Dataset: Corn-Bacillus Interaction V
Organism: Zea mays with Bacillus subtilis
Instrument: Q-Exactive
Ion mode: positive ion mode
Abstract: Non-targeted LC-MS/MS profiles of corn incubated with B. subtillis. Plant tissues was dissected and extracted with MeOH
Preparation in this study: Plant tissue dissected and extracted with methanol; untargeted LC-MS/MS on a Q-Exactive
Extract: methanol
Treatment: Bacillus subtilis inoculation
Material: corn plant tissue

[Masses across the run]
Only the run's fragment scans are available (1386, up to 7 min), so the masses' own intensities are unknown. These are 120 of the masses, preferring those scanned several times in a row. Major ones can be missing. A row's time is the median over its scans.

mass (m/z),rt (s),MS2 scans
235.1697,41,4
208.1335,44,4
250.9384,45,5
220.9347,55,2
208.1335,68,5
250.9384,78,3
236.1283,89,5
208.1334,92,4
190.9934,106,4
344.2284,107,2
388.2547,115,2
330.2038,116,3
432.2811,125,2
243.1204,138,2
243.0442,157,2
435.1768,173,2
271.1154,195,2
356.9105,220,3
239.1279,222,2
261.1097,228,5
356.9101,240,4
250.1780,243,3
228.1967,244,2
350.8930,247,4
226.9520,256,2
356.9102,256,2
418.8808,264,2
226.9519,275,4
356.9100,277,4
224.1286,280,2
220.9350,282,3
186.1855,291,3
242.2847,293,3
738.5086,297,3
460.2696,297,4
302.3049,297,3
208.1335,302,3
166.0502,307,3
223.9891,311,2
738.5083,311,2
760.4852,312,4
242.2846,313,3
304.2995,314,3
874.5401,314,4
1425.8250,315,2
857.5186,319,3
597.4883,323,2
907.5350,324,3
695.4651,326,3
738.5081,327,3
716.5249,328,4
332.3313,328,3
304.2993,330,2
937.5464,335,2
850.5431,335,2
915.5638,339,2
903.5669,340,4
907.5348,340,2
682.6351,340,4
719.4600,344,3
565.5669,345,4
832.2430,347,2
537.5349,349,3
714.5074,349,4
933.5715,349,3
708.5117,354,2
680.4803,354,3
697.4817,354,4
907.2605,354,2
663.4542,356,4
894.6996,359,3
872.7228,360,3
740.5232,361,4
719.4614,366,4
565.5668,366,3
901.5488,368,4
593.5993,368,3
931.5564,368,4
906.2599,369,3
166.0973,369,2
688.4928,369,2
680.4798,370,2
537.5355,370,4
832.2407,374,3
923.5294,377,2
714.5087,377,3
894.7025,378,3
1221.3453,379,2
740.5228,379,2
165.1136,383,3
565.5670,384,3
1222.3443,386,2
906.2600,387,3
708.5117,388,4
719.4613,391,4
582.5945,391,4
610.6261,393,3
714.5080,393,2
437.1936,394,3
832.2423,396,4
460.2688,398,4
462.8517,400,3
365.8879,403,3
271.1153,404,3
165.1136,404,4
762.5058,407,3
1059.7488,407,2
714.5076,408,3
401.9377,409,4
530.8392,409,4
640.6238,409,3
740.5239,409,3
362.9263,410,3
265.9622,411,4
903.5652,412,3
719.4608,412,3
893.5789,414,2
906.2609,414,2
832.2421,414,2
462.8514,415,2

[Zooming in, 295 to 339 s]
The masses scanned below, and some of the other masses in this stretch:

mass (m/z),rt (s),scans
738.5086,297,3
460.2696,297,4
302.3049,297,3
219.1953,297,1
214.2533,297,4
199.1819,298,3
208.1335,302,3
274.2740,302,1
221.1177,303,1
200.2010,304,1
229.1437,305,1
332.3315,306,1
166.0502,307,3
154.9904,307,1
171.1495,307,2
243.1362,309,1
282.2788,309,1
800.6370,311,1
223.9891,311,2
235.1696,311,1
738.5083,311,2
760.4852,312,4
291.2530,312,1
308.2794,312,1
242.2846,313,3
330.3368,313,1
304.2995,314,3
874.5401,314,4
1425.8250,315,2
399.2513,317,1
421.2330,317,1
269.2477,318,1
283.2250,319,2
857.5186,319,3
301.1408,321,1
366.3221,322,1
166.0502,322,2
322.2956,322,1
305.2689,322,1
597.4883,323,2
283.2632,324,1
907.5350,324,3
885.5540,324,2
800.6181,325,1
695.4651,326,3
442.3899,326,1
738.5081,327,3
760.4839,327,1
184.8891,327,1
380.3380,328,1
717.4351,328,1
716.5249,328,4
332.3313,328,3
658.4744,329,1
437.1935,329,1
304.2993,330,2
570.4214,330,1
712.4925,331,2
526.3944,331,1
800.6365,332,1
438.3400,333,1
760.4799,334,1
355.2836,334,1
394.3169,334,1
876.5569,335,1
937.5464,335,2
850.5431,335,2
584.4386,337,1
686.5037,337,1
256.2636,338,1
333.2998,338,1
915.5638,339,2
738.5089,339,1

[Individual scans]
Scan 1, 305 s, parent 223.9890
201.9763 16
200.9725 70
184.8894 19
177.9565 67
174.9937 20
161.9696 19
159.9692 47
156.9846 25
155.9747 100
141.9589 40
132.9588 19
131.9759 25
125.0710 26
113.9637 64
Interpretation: Reads as inorganic or metal-containing ion. Estimated probability 0.80.

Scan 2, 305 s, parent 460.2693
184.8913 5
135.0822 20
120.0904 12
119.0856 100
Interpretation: Ion C26H38NO6+, likely [M+NH4]+ of C26H34O6; structure open. This scan alone may not settle the call. Estimated probability 0.76.

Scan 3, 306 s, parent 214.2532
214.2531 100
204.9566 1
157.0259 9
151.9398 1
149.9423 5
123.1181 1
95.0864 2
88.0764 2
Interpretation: Ion formula C14H32N+; adduct and structure open. This scan alone may not settle the call.

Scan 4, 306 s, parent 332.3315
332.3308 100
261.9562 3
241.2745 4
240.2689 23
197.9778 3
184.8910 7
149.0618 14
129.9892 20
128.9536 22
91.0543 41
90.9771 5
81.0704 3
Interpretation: Ion formula C23H42N+; adduct and structure open. This scan alone may not settle the call.

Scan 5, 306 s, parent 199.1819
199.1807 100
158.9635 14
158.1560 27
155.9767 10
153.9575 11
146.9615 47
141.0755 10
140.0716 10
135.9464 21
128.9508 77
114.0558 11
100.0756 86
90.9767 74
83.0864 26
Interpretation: Best ion formula, uncertain: C11H23N2O+. This spectrum alone may not be enough to confirm it. Some main peaks are unassigned, so the spectrum may be mixed.

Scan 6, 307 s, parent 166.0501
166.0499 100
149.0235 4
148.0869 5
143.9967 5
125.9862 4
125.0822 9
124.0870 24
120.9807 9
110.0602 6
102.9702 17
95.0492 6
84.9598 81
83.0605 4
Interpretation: Ion formula C8H8NO3+; adduct and structure open. This scan alone may not settle the call. Some main peaks are unassigned, so the spectrum may be mixed.

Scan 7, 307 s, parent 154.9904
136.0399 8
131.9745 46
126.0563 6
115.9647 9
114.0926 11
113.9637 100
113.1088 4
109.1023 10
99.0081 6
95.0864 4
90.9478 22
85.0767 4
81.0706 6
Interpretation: Probably not a sample metabolite as such: iron adduct ion, FeC4H7N2O+. Estimated probability 0.92.

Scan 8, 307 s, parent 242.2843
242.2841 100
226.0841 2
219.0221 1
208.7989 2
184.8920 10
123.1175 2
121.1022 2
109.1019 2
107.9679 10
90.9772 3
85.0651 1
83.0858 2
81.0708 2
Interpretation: Best ion formula, uncertain: C16H36N+. This scan alone may not settle the call.

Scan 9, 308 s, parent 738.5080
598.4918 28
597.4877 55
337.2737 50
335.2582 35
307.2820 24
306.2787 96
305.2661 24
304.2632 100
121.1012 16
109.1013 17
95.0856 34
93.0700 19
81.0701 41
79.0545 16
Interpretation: [M+H]+ of PE 36:5, C41H72NO8P (rule-based lipid annotation). Sum composition; the individual chains are not resolved.

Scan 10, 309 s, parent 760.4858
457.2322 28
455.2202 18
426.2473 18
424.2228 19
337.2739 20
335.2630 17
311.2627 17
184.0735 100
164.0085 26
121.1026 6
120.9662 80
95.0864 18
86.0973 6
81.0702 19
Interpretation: Appears at about the same time as scan 9, and together they fit one molecule, C41H72NO8P, as [M+H]+ there and [M+Na]+ here. Going by this scan only: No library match. No formula scored well.

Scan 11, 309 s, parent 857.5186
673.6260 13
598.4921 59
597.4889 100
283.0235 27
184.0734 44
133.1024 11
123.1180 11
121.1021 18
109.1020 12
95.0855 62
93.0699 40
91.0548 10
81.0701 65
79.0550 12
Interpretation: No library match. No formula scored well.

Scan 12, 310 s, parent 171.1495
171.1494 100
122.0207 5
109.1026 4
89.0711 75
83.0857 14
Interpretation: Ion C9H19N2O+, likely [M+H]+ of C9H18N2O; structure open. This scan alone may not settle the call. Estimated probability 0.87.
Ranked candidates for C9H18N2O [M+H]+: 1-Cyclohexyl-3-ethylurea, CCNC(=O)NC1CCCCC1: 0.11 | none of these: 0.89

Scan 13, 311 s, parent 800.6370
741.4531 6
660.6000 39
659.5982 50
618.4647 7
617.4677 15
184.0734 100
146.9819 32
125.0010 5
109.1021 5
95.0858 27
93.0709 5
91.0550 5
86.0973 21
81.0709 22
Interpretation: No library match. No formula scored well.

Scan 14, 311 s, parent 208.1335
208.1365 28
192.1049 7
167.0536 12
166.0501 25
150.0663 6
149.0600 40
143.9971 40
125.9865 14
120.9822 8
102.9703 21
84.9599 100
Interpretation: Best ion formula, uncertain: C12H18NO2+. Some main peaks are unassigned, so the spectrum may be mixed.

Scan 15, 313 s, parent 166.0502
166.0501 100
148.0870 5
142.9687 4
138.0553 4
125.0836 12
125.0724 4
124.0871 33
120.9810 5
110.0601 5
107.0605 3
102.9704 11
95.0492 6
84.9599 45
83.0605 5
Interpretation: Ion formula C8H8NO3+; adduct and structure open. This scan alone may not settle the call.

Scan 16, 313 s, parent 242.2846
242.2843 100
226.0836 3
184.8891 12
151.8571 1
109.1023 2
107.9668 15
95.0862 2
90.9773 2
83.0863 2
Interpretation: Ion formula C16H36N+; adduct and structure open. This scan alone may not settle the call.

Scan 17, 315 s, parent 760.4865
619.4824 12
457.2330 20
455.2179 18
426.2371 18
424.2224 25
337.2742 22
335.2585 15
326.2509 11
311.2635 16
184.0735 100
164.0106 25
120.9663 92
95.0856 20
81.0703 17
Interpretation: Elutes with scan 9, and the two masses fit one molecule, C41H72NO8P, as [M+H]+ there and [M+Na]+ here. The ion is then C41H72NNaO8P+.

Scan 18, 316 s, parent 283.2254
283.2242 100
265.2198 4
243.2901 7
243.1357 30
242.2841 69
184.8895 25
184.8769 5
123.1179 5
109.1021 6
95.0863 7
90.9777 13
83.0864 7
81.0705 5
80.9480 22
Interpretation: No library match. No formula scored well.

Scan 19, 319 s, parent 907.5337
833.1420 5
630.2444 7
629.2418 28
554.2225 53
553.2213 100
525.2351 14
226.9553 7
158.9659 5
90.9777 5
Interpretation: Best ion formula, uncertain: C55H72N4NaO6+. Estimated probability 0.51.
Ranked candidates for C55H72N4O6 [M+Na]+: Pheophytin-b, C=Cc1c(C)c2cc3nc(c4c5[nH]c(cc6nc(cc1[nH]2)C(C=O)=C6CC)c(C)c5C(=O)C4C(=O)OC)C(CCC(=O)OCC=C(C)CCCC(C)CCCC(C)CCCC(C)C)C3C: 0.12 | none of these: 0.88

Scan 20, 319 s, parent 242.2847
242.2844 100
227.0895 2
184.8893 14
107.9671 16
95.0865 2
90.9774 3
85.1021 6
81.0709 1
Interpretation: Ion formula C16H36N+; adduct and structure open. This scan alone may not settle the call.

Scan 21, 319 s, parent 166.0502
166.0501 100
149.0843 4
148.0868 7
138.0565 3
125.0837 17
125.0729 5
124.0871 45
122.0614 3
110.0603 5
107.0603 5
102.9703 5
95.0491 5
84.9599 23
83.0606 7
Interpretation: Ion formula C8H8NO3+; adduct and structure open. This scan alone may not settle the call.

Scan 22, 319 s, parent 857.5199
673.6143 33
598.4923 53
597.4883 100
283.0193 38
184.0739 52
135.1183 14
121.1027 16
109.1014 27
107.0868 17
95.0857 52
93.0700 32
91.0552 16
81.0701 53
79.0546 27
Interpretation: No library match. No formula scored well.

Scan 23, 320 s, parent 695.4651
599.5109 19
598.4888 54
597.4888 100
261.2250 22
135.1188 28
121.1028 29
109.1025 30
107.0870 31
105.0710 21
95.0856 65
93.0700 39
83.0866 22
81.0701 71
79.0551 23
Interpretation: Likely the lipid PA 34:2 (C37H69O8P, [M+Na]+). This scan alone may not settle the call. Estimated probability 0.79.

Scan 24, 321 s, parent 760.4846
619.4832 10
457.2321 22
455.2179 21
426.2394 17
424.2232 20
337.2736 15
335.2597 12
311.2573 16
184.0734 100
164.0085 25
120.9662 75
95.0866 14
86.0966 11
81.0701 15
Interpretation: This mass peaks at the same time as that of scan 9, and the two masses fit one molecule, C41H72NO8P, as [M+H]+ there and [M+Na]+ here. That would make the ion C41H72NNaO8P+.

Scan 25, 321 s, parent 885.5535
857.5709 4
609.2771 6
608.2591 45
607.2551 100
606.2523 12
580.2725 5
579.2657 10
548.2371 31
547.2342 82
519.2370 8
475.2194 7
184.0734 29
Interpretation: Ion C55H73N4O6+, likely [M+H]+ of C55H72N4O6; structure open. Estimated probability 0.87. Likely class: Tetrapyrroles and derivatives.

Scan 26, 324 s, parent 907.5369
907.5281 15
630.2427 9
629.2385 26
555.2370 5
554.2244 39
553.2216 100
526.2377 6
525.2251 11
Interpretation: Best ion formula, uncertain: C55H72N4NaO6+. Estimated probability 0.51.
Ranked candidates for C55H72N4O6 [M+Na]+: Pheophytin-b, C=Cc1c(C)c2cc3nc(c4c5[nH]c(cc6nc(cc1[nH]2)C(C=O)=C6CC)c(C)c5C(=O)C4C(=O)OC)C(CCC(=O)OCC=C(C)CCCC(C)CCCC(C)CCCC(C)C)C3C: 0.13 | none of these: 0.87

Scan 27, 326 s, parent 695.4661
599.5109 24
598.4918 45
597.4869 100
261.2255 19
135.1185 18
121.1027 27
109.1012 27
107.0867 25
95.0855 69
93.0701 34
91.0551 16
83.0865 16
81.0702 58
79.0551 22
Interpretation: Likely the lipid PA 34:2 (C37H69O8P, [M+Na]+). This scan alone may not settle the call. Estimated probability 0.75.

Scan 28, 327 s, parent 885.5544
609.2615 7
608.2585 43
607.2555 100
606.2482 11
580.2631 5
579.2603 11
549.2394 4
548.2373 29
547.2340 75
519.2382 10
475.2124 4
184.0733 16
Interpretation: Ion C55H73N4O6+, likely [M+H]+ of C55H72N4O6; structure open. Estimated probability 0.89. Likely class: Tetrapyrroles and derivatives.

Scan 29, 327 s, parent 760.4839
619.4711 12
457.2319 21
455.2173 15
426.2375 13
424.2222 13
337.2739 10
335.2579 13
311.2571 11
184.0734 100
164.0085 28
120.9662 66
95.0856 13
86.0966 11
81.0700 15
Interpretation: Best ion formula, uncertain: C41H72NNaO8P+. Another ion of the same compound would help confirm this. Estimated probability 0.72.

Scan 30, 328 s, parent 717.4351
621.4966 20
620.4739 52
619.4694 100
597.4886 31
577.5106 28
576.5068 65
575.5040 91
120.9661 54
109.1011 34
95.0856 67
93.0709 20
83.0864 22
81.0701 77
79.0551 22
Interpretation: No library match. No formula scored well.

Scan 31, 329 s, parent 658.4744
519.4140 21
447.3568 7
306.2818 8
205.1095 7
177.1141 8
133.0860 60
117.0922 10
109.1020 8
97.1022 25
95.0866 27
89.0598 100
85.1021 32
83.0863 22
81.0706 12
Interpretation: Ion formula C32H68NO12+; adduct and structure open. This scan alone may not settle the call. Estimated probability 0.96.

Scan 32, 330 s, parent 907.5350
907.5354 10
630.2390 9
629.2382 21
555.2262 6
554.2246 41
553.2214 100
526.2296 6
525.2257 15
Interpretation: Best ion formula, uncertain: C55H72N4NaO6+. Estimated probability 0.51.
Ranked candidates for C55H72N4O6 [M+Na]+: Pheophytin-b, C=Cc1c(C)c2cc3nc(c4c5[nH]c(cc6nc(cc1[nH]2)C(C=O)=C6CC)c(C)c5C(=O)C4C(=O)OC)C(CCC(=O)OCC=C(C)CCCC(C)CCCC(C)CCCC(C)C)C3C: 0.13 | none of these: 0.87

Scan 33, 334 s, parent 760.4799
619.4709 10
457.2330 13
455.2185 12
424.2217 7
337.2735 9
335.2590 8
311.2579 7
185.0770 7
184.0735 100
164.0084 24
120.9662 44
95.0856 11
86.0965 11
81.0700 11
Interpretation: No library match. No formula scored well.

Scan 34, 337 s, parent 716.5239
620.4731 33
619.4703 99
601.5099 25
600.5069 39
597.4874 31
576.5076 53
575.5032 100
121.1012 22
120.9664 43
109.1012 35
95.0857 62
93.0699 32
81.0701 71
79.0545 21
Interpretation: phosphatidylethanolamine; PE 34:2; C39H74NO8P; [M+H]+. Sum composition; the individual chains are not resolved.

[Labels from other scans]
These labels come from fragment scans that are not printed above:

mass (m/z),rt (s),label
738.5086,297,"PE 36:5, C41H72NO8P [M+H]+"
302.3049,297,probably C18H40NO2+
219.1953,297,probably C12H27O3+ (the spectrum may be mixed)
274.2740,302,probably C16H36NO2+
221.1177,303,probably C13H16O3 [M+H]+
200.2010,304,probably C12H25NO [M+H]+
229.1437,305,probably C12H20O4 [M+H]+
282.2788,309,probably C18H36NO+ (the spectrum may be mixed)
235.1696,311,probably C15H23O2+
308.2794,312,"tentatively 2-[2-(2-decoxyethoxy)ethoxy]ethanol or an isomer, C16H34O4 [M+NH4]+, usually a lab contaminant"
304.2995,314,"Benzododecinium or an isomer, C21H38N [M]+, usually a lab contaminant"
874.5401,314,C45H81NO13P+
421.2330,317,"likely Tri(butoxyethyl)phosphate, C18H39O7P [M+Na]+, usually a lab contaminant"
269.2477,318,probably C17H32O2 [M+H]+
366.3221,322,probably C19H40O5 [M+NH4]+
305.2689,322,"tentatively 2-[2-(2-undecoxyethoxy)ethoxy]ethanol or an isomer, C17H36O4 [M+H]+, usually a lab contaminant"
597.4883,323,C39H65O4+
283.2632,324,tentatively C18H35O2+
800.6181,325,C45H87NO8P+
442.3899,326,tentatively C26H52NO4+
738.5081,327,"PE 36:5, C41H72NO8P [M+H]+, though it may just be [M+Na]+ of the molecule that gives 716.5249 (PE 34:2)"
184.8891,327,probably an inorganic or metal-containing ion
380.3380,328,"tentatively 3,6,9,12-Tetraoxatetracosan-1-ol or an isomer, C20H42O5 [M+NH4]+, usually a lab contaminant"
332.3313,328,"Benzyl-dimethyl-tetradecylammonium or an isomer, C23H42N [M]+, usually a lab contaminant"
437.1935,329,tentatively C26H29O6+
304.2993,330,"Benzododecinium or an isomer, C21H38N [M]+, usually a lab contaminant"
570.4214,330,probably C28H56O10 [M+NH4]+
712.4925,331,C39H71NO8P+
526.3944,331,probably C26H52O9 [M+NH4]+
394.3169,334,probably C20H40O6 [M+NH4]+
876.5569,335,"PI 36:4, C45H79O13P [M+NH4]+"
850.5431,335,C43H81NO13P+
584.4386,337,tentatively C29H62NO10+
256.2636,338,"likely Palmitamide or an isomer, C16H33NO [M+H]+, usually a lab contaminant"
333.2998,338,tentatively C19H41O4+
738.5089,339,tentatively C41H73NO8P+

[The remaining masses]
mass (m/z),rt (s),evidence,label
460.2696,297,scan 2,probably C26H34O6 [M+NH4]+
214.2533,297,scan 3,probably C14H32N+
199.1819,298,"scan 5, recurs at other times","tentatively C11H23N2O+ (the spectrum may be mixed) (perhaps background, or a peak's tail)"
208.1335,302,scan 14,tentatively C12H18NO2+ (the spectrum may be mixed)
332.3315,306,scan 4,probably C23H42N+
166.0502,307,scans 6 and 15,probably C8H8NO3+ (the spectrum may be mixed)
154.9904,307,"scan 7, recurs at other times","probably an iron adduct ion (perhaps background, or a peak's tail)"
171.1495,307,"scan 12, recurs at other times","probably C9H18N2O [M+H]+ (perhaps background, or a peak's tail)"
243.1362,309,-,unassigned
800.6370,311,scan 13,unassigned
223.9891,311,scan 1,probably an inorganic or metal-containing ion
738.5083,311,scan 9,"PE 36:5, C41H72NO8P [M+H]+"
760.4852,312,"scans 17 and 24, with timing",probably [M+Na]+ of the molecule that gives 738.5083 (PE 36:5)
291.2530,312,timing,"probably [M+H]+ of the molecule that gives 308.2794 (tentatively 2-[2-(2-decoxyethoxy)ethoxy]ethanol or an isomer), usually a lab contaminant"
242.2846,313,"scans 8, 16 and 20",tentatively C16H36N+
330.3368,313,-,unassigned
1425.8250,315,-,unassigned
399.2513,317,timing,"probably [M+H]+ of the molecule that gives 421.2330 (likely Tri(butoxyethyl)phosphate), usually a lab contaminant"
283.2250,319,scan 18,unassigned
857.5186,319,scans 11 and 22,unassigned
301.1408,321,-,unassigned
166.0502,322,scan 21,probably C8H8NO3+
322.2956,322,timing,"probably [M+NH4]+ of the molecule that gives 305.2689 (tentatively 2-[2-(2-undecoxyethoxy)ethoxy]ethanol or an isomer), usually a lab contaminant"
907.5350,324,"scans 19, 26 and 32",tentatively C55H72N4NaO6+
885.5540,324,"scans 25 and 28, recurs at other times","probably C55H72N4O6 [M+H]+ (perhaps background, or a peak's tail)"
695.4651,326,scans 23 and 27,"likely PA 34:2, C37H69O8P [M+Na]+"
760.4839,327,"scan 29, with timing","tentatively C41H72NNaO8P+, though it may just be [M+2Na-H]+ of the molecule that gives 716.5249 (PE 34:2)"
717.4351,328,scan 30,unassigned
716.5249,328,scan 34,"PE 34:2, C39H74NO8P [M+H]+"
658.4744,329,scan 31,probably C32H68NO12+
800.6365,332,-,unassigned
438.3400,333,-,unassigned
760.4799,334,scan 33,unassigned
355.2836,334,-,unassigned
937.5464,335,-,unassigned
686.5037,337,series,"probably an ethoxylated polymer, one of a series 44.026 Da apart in neutral mass"
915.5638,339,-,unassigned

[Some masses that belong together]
- At 311 s, 2 masses probably come from one molecule, PE 36:5 (C41H72NO8P): 738.5083 [M+H]+ and 760.4852 [M+Na]+.
- At 312 s, 2 masses probably come from one molecule, tentatively 2-[2-(2-decoxyethoxy)ethoxy]ethanol or an isomer (C16H34O4), usually a lab contaminant: 308.2794 [M+NH4]+ and 291.2530 [M+H]+.
- At 317 s, 2 masses probably come from one molecule, likely Tri(butoxyethyl)phosphate (C18H39O7P), usually a lab contaminant: 421.2330 [M+Na]+ and 399.2513 [M+H]+.
- At 322 s, 2 masses probably come from one molecule, tentatively 2-[2-(2-undecoxyethoxy)ethoxy]ethanol or an isomer (C17H36O4), usually a lab contaminant: 305.2689 [M+H]+ and 322.2956 [M+NH4]+.